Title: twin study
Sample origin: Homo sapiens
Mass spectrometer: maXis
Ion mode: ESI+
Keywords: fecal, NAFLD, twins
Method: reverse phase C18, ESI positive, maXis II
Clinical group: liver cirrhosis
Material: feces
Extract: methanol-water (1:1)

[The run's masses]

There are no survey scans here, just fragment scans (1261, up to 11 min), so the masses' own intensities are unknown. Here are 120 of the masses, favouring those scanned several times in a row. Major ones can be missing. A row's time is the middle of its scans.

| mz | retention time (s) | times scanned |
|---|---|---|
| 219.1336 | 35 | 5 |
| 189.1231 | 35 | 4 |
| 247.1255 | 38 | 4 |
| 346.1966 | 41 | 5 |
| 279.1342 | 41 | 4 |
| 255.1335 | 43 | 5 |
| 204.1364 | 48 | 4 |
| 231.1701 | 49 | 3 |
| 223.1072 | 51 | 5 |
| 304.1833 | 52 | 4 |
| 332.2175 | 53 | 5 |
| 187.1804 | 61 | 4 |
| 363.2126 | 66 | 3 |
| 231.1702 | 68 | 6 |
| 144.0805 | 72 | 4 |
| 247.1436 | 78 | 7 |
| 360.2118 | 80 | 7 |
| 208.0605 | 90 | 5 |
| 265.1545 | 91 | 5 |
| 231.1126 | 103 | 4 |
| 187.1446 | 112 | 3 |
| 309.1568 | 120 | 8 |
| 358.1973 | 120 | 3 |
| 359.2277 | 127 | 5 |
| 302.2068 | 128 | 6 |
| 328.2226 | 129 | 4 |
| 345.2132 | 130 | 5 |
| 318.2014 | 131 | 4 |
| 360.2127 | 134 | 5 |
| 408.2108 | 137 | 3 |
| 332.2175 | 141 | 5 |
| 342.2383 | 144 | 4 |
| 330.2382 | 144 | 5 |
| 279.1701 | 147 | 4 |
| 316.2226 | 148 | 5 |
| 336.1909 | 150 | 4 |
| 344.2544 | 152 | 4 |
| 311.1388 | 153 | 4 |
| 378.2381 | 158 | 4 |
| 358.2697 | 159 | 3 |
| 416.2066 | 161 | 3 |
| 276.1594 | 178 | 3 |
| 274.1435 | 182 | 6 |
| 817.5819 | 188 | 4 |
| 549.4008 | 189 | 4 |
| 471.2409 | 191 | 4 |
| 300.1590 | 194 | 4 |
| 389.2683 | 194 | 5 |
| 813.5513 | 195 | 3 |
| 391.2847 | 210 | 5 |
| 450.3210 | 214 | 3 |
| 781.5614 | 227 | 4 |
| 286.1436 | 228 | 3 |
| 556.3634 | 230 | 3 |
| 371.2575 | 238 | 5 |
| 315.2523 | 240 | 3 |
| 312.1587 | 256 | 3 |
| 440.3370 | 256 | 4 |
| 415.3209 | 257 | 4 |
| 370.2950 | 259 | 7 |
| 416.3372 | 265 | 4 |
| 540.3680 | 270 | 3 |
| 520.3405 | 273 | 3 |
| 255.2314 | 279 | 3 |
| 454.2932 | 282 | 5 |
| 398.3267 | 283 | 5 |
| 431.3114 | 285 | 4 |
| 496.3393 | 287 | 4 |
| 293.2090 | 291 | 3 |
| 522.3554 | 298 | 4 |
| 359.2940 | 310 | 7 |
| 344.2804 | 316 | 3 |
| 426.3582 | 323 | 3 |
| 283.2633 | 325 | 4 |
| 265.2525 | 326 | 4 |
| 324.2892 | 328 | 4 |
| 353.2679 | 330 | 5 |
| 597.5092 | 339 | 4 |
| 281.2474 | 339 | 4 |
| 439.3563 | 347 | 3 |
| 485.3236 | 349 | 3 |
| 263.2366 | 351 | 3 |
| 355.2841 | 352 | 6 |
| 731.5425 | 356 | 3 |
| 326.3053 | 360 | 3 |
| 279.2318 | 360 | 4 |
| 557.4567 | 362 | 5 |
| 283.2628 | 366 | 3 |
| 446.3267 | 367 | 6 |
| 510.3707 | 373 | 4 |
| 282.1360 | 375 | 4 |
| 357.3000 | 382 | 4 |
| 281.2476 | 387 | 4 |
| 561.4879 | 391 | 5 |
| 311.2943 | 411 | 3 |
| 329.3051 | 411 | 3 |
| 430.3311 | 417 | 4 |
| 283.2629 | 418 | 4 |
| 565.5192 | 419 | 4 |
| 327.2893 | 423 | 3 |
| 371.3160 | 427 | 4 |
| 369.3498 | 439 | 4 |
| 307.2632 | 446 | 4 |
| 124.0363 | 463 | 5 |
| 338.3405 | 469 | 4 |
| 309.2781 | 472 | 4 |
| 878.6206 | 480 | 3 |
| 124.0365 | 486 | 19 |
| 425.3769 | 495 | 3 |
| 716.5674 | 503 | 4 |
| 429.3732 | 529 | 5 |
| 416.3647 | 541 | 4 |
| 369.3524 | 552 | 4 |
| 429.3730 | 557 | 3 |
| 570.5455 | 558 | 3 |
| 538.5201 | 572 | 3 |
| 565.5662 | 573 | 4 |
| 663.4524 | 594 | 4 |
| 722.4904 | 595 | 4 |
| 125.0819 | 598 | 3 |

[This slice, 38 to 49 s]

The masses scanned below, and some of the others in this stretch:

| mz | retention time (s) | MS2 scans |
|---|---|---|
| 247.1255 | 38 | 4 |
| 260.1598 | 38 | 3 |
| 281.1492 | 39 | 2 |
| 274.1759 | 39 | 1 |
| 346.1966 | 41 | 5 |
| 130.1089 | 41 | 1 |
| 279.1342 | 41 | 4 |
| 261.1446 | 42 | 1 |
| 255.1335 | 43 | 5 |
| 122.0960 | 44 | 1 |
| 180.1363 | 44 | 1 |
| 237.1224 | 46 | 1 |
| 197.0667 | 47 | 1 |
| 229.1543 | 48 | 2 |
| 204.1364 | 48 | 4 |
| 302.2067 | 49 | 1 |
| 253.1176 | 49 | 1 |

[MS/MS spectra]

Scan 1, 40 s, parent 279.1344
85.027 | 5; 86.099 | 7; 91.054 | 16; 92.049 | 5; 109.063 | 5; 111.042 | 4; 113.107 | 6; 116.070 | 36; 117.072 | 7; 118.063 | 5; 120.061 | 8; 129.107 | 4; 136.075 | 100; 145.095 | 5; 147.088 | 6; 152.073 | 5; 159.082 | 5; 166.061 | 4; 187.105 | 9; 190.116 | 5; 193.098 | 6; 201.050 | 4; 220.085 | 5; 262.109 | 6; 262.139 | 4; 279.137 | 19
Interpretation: [M+H]+ of C14H18N2O4; probably tyrosyl-proline, NC(Cc1ccc(O)cc1)C(=O)N1CCCC1C(=O)O or a near isomer. (p = 0.75). Likely class: Carboxylic acids and derivatives.
Peak formulas, by exact mass: 85.027 = C4H5O2+ (loss of C10H14N2O2) | 91.054 = C7H7+ (loss of C7H12N2O4) | 92.049 = C6H6N+ (loss of C8H13NO4) | 113.107 = C6H13N2+ (loss of C8H6O4) | 116.070 = C5H10NO2+ (loss of C9H9NO2) | 136.075 = C8H10NO+ (loss of C6H9NO3)
Ranked candidates for C14H18N2O4 [M+H]+: 0.21 tyrosyl-proline, NC(Cc1ccc(O)cc1)C(=O)N1CCCC1C(=O)O | 0.79 not listed

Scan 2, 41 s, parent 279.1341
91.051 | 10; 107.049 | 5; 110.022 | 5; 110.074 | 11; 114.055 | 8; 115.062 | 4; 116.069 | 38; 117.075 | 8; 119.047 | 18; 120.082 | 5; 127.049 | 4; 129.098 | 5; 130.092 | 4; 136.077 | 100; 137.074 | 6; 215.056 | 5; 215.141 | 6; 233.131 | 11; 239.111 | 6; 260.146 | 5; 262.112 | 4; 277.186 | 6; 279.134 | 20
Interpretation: The ion is C14H19N2O4+. Some main peaks are unassigned, so the spectrum may be mixed.

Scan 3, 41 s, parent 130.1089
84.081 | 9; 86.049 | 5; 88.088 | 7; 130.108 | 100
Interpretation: Tentative composition C4H12N5+.

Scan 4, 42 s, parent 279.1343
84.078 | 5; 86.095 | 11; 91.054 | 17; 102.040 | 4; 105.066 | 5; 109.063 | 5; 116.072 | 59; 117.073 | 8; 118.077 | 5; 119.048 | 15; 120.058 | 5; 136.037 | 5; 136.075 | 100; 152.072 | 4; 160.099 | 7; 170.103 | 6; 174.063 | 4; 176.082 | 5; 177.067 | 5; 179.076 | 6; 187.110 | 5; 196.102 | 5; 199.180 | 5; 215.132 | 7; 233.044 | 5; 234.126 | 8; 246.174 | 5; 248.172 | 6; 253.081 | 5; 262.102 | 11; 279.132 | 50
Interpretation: [M+H]+ of C14H18N2O4; probably tyrosyl-proline, NC(Cc1ccc(O)cc1)C(=O)N1CCCC1C(=O)O or a near isomer. (p = 0.76). Likely class: Carboxylic acids and derivatives.
Peak formulas, by exact mass: 86.095 = C5H12N+ (loss of C9H7NO4) | 91.054 = C7H7+ (loss of C7H12N2O4) | 105.066 = C3H9N2O2+ (loss of C11H10O2) | 136.075 = C8H10NO+ (loss of C6H9NO3) | 187.110 = C13H15O+ (loss of CH4N2O3) | 279.132 = C14H19N2O4+ precursor
Ranked candidates for C14H18N2O4 [M+H]+: 0.47 tyrosyl-proline, NC(Cc1ccc(O)cc1)C(=O)N1CCCC1C(=O)O | 0.53 not listed

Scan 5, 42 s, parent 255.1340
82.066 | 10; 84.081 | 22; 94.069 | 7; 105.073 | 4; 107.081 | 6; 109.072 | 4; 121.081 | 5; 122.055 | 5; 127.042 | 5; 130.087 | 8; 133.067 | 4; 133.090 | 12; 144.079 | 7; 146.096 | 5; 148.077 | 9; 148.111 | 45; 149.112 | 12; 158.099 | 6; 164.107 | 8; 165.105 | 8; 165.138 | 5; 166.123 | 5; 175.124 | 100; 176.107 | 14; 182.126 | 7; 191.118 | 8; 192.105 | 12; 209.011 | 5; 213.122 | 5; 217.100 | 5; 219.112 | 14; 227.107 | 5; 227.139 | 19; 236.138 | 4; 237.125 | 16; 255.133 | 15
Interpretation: The ion is C12H19N2O4+.

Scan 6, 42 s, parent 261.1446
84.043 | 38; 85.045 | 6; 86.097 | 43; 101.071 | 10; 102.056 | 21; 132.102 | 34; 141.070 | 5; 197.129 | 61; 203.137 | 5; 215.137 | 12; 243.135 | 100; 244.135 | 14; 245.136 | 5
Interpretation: C11H21N2O5+; most likely C11H20N2O5 as [M+H]+. No structure assigned. (p = 0.74). Likely class: Carboxylic acids and derivatives. A better scan would help confirm this.
Peak formulas, by exact mass: 84.043 = C4H6NO+ (loss of C7H15NO4) | 86.097 = C5H12N+ (loss of C6H9NO5) | 101.071 = C4H9N2O+ (loss of C7H12O4) | 132.102 = C6H14NO2+ (loss of C5H7NO3) | 197.129 = C10H17N2O2+ (loss of CH2O2 + H2O)
Ranked candidates for C11H20N2O5 [M+H]+: 0.06 glutamylisoleucine, CCC(C)C(NC(=O)C(N)CCC(=O)O)C(=O)O | 0.05 Glu-Leu, CC(C)CC(NC(=O)C(N)CCC(=O)O)C(=O)O | 0.03 gamma-Glutamylleucine, CC(C)CC(NC(=O)CCC(N)C(=O)O)C(=O)O | 0.86 not listed

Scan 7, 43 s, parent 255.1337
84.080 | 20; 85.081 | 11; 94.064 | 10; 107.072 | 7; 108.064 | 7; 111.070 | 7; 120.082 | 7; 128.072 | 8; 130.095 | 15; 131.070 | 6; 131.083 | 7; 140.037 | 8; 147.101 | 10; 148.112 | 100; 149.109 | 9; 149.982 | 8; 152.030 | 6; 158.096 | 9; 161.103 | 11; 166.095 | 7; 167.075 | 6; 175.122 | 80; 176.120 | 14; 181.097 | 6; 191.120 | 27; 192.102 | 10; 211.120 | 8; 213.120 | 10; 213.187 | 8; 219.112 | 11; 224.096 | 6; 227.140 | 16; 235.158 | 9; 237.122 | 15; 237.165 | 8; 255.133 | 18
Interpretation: Tentatively pyrraline, NC(CCCCn1c(C=O)ccc1CO)C(=O)O or a related isomer (C12H18N2O4, [M+H]+). (p = 0.61). Likely class: Carboxylic acids and derivatives.
Peak formulas, by exact mass: 84.080 = C5H10N+ (loss of C7H9NO4) | 108.064 = C3H10NO3+ (loss of C9H9NO) | 131.070 = C6H11O3+ (loss of C6H8N2O) | 147.101 = C7H15O3+ (loss of C5H4N2O) | 148.112 = C10H14N+ (loss of C2H5NO4) | 158.096 = C11H12N+ | 175.122 = C11H15N2+ (loss of CH4O4) | 181.097 = C9H13N2O2+ (loss of C3H6O2) | 192.102 = C11H14NO2+ (loss of CH5NO2) | 219.112 = C12H15N2O2+ (loss of 2 H2O) | 237.122 = C12H17N2O3+ (loss of H2O) | 255.133 = C12H19N2O4+ precursor
Ranked candidates for C12H18N2O4 [M+H]+: 0.47 pyrraline, NC(CCCCn1c(C=O)ccc1CO)C(=O)O | 0.53 not listed

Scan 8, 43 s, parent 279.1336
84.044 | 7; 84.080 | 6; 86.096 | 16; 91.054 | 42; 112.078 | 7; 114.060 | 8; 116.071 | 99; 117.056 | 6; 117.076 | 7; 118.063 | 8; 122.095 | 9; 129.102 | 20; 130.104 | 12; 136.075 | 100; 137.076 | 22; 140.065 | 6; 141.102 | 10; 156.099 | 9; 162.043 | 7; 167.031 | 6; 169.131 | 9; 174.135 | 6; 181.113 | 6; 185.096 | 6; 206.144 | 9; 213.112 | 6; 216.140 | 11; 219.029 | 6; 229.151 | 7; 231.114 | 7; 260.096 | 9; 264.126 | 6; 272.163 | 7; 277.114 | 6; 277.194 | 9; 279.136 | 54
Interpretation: By mass alone: 141.102 C7H13N2O+, 129.102 C6H13N2O+, 116.071 C5H10NO2+, 91.054 C7H7+, 86.096 C5H12N+, 84.080 C5H10N+, 84.044 C4H6NO+. Commonly read as 91.054 (benzyl or tropylium), 86.096 (leucine or isoleucine immonium), though other structures fit. Tentative formulas, best first: C14H19N2O4+ 0.44. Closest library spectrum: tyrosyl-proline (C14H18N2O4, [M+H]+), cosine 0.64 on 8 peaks; too weak to name it.

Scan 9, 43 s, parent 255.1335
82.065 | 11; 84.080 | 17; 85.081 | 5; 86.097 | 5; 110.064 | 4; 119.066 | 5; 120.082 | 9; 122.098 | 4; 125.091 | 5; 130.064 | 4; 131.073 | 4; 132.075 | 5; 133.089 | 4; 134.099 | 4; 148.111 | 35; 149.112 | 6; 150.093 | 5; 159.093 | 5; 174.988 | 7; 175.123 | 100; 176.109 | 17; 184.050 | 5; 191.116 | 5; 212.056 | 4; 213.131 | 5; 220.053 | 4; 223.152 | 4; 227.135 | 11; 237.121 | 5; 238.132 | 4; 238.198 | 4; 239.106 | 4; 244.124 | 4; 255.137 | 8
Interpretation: [M+H]+ of C12H18N2O4; best candidate, uncertain: pyrraline, NC(CCCCn1c(C=O)ccc1CO)C(=O)O. (p = 0.67). Likely class: Carboxylic acids and derivatives.
Peak formulas, by exact mass: 82.065 = C5H8N+ (loss of C7H11NO4) | 84.080 = C5H10N+ (loss of C7H9NO4) | 86.097 = C5H12N+ (loss of C7H7NO4) | 130.064 = C9H8N+ | 148.111 = C10H14N+ (loss of C2H5NO4) | 175.123 = C11H15N2+ (loss of CH4O4) | 191.116 = C11H15N2O+ (loss of CH2O2 + H2O)
Ranked candidates for C12H18N2O4 [M+H]+: 0.67 pyrraline, NC(CCCCn1c(C=O)ccc1CO)C(=O)O | 0.33 not listed

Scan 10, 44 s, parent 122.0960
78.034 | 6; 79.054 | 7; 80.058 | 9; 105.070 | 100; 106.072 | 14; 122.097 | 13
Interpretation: The ion is C8H12N+. (p = 1.00). Likely class: Benzene and substituted derivatives.
Peak formulas, by exact mass: 78.034 = C5H4N+ (loss of C3H8) | 79.054 = C6H7+ (loss of C2H5N) | 105.070 = C8H9+ (loss of NH3) | 122.097 = C8H12N+ precursor

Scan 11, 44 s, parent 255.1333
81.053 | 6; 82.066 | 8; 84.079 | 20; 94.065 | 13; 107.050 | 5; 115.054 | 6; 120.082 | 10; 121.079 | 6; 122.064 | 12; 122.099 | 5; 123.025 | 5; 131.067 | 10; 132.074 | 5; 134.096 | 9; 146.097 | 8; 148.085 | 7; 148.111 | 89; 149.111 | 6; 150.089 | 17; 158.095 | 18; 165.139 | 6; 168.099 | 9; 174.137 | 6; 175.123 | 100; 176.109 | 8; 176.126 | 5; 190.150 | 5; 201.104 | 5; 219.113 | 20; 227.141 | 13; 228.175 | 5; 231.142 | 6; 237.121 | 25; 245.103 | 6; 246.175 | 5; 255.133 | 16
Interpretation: [M+H]+ of C12H18N2O4; probably pyrraline, NC(CCCCn1c(C=O)ccc1CO)C(=O)O or a near isomer. (p = 0.76). Likely class: Carboxylic acids and derivatives.
Peak formulas, by exact mass: 82.066 = C5H8N+ (loss of C7H11NO4) | 94.065 = C6H8N+ (loss of C6H11NO4) | 107.050 = C7H7O+ (loss of C5H12N2O3) | 115.054 = C9H7+ | 134.096 = C9H12N+ (loss of C3H7NO4) | 148.111 = C10H14N+ (loss of C2H5NO4) | 175.123 = C11H15N2+ (loss of CH4O4) | 219.113 = C12H15N2O2+ (loss of 2 H2O) | 255.133 = C12H19N2O4+ precursor
Ranked candidates for C12H18N2O4 [M+H]+: 0.47 pyrraline, NC(CCCCn1c(C=O)ccc1CO)C(=O)O | 0.53 not listed

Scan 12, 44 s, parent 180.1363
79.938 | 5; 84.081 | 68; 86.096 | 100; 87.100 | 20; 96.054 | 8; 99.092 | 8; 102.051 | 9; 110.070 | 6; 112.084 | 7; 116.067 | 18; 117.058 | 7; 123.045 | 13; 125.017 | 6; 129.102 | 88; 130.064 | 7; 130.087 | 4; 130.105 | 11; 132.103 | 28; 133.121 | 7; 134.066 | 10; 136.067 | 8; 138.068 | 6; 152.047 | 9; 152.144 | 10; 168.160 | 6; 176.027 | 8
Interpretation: By mass alone: 110.070 C5H8N3+, 86.096 C5H12N+, 84.081 C5H10N+. Commonly read as 86.096 (leucine or isoleucine immonium), 84.081 (lysine or pipecolate immonium), though other structures fit. No confident formula. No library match.

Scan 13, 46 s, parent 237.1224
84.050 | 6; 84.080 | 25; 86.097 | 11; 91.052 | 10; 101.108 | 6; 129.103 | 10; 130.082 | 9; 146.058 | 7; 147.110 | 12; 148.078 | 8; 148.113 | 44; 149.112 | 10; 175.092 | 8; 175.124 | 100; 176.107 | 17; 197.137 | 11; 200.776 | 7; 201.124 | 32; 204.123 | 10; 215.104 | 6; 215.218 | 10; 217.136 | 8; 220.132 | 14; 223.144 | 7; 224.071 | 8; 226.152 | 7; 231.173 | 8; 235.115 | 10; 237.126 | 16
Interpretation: Comes out with scan 11, and the two masses fit one molecule, C12H18N2O4, as [M+H]+ there and [M+H-H2O]+ here. So this ion is probably C12H17N2O3+.

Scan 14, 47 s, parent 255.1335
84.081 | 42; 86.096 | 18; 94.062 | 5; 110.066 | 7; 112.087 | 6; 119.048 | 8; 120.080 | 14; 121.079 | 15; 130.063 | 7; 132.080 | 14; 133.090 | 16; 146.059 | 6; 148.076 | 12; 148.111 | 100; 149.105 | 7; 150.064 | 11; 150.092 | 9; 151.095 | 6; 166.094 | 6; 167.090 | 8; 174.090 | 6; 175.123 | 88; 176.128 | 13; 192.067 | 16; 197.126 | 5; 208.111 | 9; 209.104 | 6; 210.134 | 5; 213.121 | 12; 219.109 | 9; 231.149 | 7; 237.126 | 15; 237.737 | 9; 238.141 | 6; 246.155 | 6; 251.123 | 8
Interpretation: Tentative composition C12H19N2O4+. (p = 0.77).
Peak formulas, by exact mass: 84.081 = C5H10N+ (loss of C7H9NO4) | 86.096 = C5H12N+ (loss of C7H7NO4) | 119.048 = C8H7O+ (loss of C4H12N2O3) | 120.080 = C8H10N+ (loss of C4H9NO4) | 132.080 = C9H10N+ (loss of C3H9NO4) | 146.059 = C9H8NO+ | 148.076 = C9H10NO+ (loss of C3H9NO3) | 148.111 = C10H14N+ (loss of C2H5NO4) | 150.092 = C9H12NO+ (loss of C3H7NO3) | 175.123 = C11H15N2+ (loss of CH4O4)
Ranked candidates for C12H18N2O4 [M+H]+: 0.46 pyrraline, NC(CCCCn1c(C=O)ccc1CO)C(=O)O | 0.54 not listed

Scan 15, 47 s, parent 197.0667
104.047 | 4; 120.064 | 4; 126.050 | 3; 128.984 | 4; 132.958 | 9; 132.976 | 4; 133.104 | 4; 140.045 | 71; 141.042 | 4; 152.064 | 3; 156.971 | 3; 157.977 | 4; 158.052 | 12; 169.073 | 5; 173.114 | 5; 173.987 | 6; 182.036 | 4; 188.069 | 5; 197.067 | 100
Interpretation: C7H9N4O3+; most likely C7H8N4O3 as [M+H]+. No structure assigned. (p = 0.91).
Peak formulas, by exact mass: 140.045 = C5H6N3O2+ (loss of C2H3NO) | 197.067 = C7H9N4O3+ precursor

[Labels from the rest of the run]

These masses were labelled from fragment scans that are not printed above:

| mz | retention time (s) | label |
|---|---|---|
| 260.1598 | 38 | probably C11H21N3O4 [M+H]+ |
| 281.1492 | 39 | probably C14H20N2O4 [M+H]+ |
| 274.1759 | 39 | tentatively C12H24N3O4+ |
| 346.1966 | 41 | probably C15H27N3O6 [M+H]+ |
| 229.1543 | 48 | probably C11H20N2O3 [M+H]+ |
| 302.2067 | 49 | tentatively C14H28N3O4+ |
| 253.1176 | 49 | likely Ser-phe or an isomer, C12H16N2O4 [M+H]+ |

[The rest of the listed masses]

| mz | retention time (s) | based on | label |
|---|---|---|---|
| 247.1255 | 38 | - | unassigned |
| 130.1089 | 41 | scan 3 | tentatively C4H12N5+ |
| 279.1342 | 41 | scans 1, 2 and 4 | likely tyrosyl-proline or an isomer, C14H18N2O4 [M+H]+ |
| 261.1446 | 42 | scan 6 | probably C11H20N2O5 [M+H]+ |
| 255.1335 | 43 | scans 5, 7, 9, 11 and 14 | likely pyrraline or an isomer, C12H18N2O4 [M+H]+ |
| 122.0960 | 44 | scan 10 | C8H12N+ |
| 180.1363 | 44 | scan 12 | unassigned |
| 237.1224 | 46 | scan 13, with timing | probably [M+H-H2O]+ of the molecule that gives 255.1335 (likely pyrraline or an isomer) |
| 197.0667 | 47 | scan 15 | probably C7H8N4O3 [M+H]+ |
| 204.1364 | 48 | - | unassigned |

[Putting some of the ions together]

- At 43 s, 2 masses probably come from one molecule, likely pyrraline or an isomer (C12H18N2O4): 255.1335 [M+H]+ and 237.1224 [M+H-H2O]+.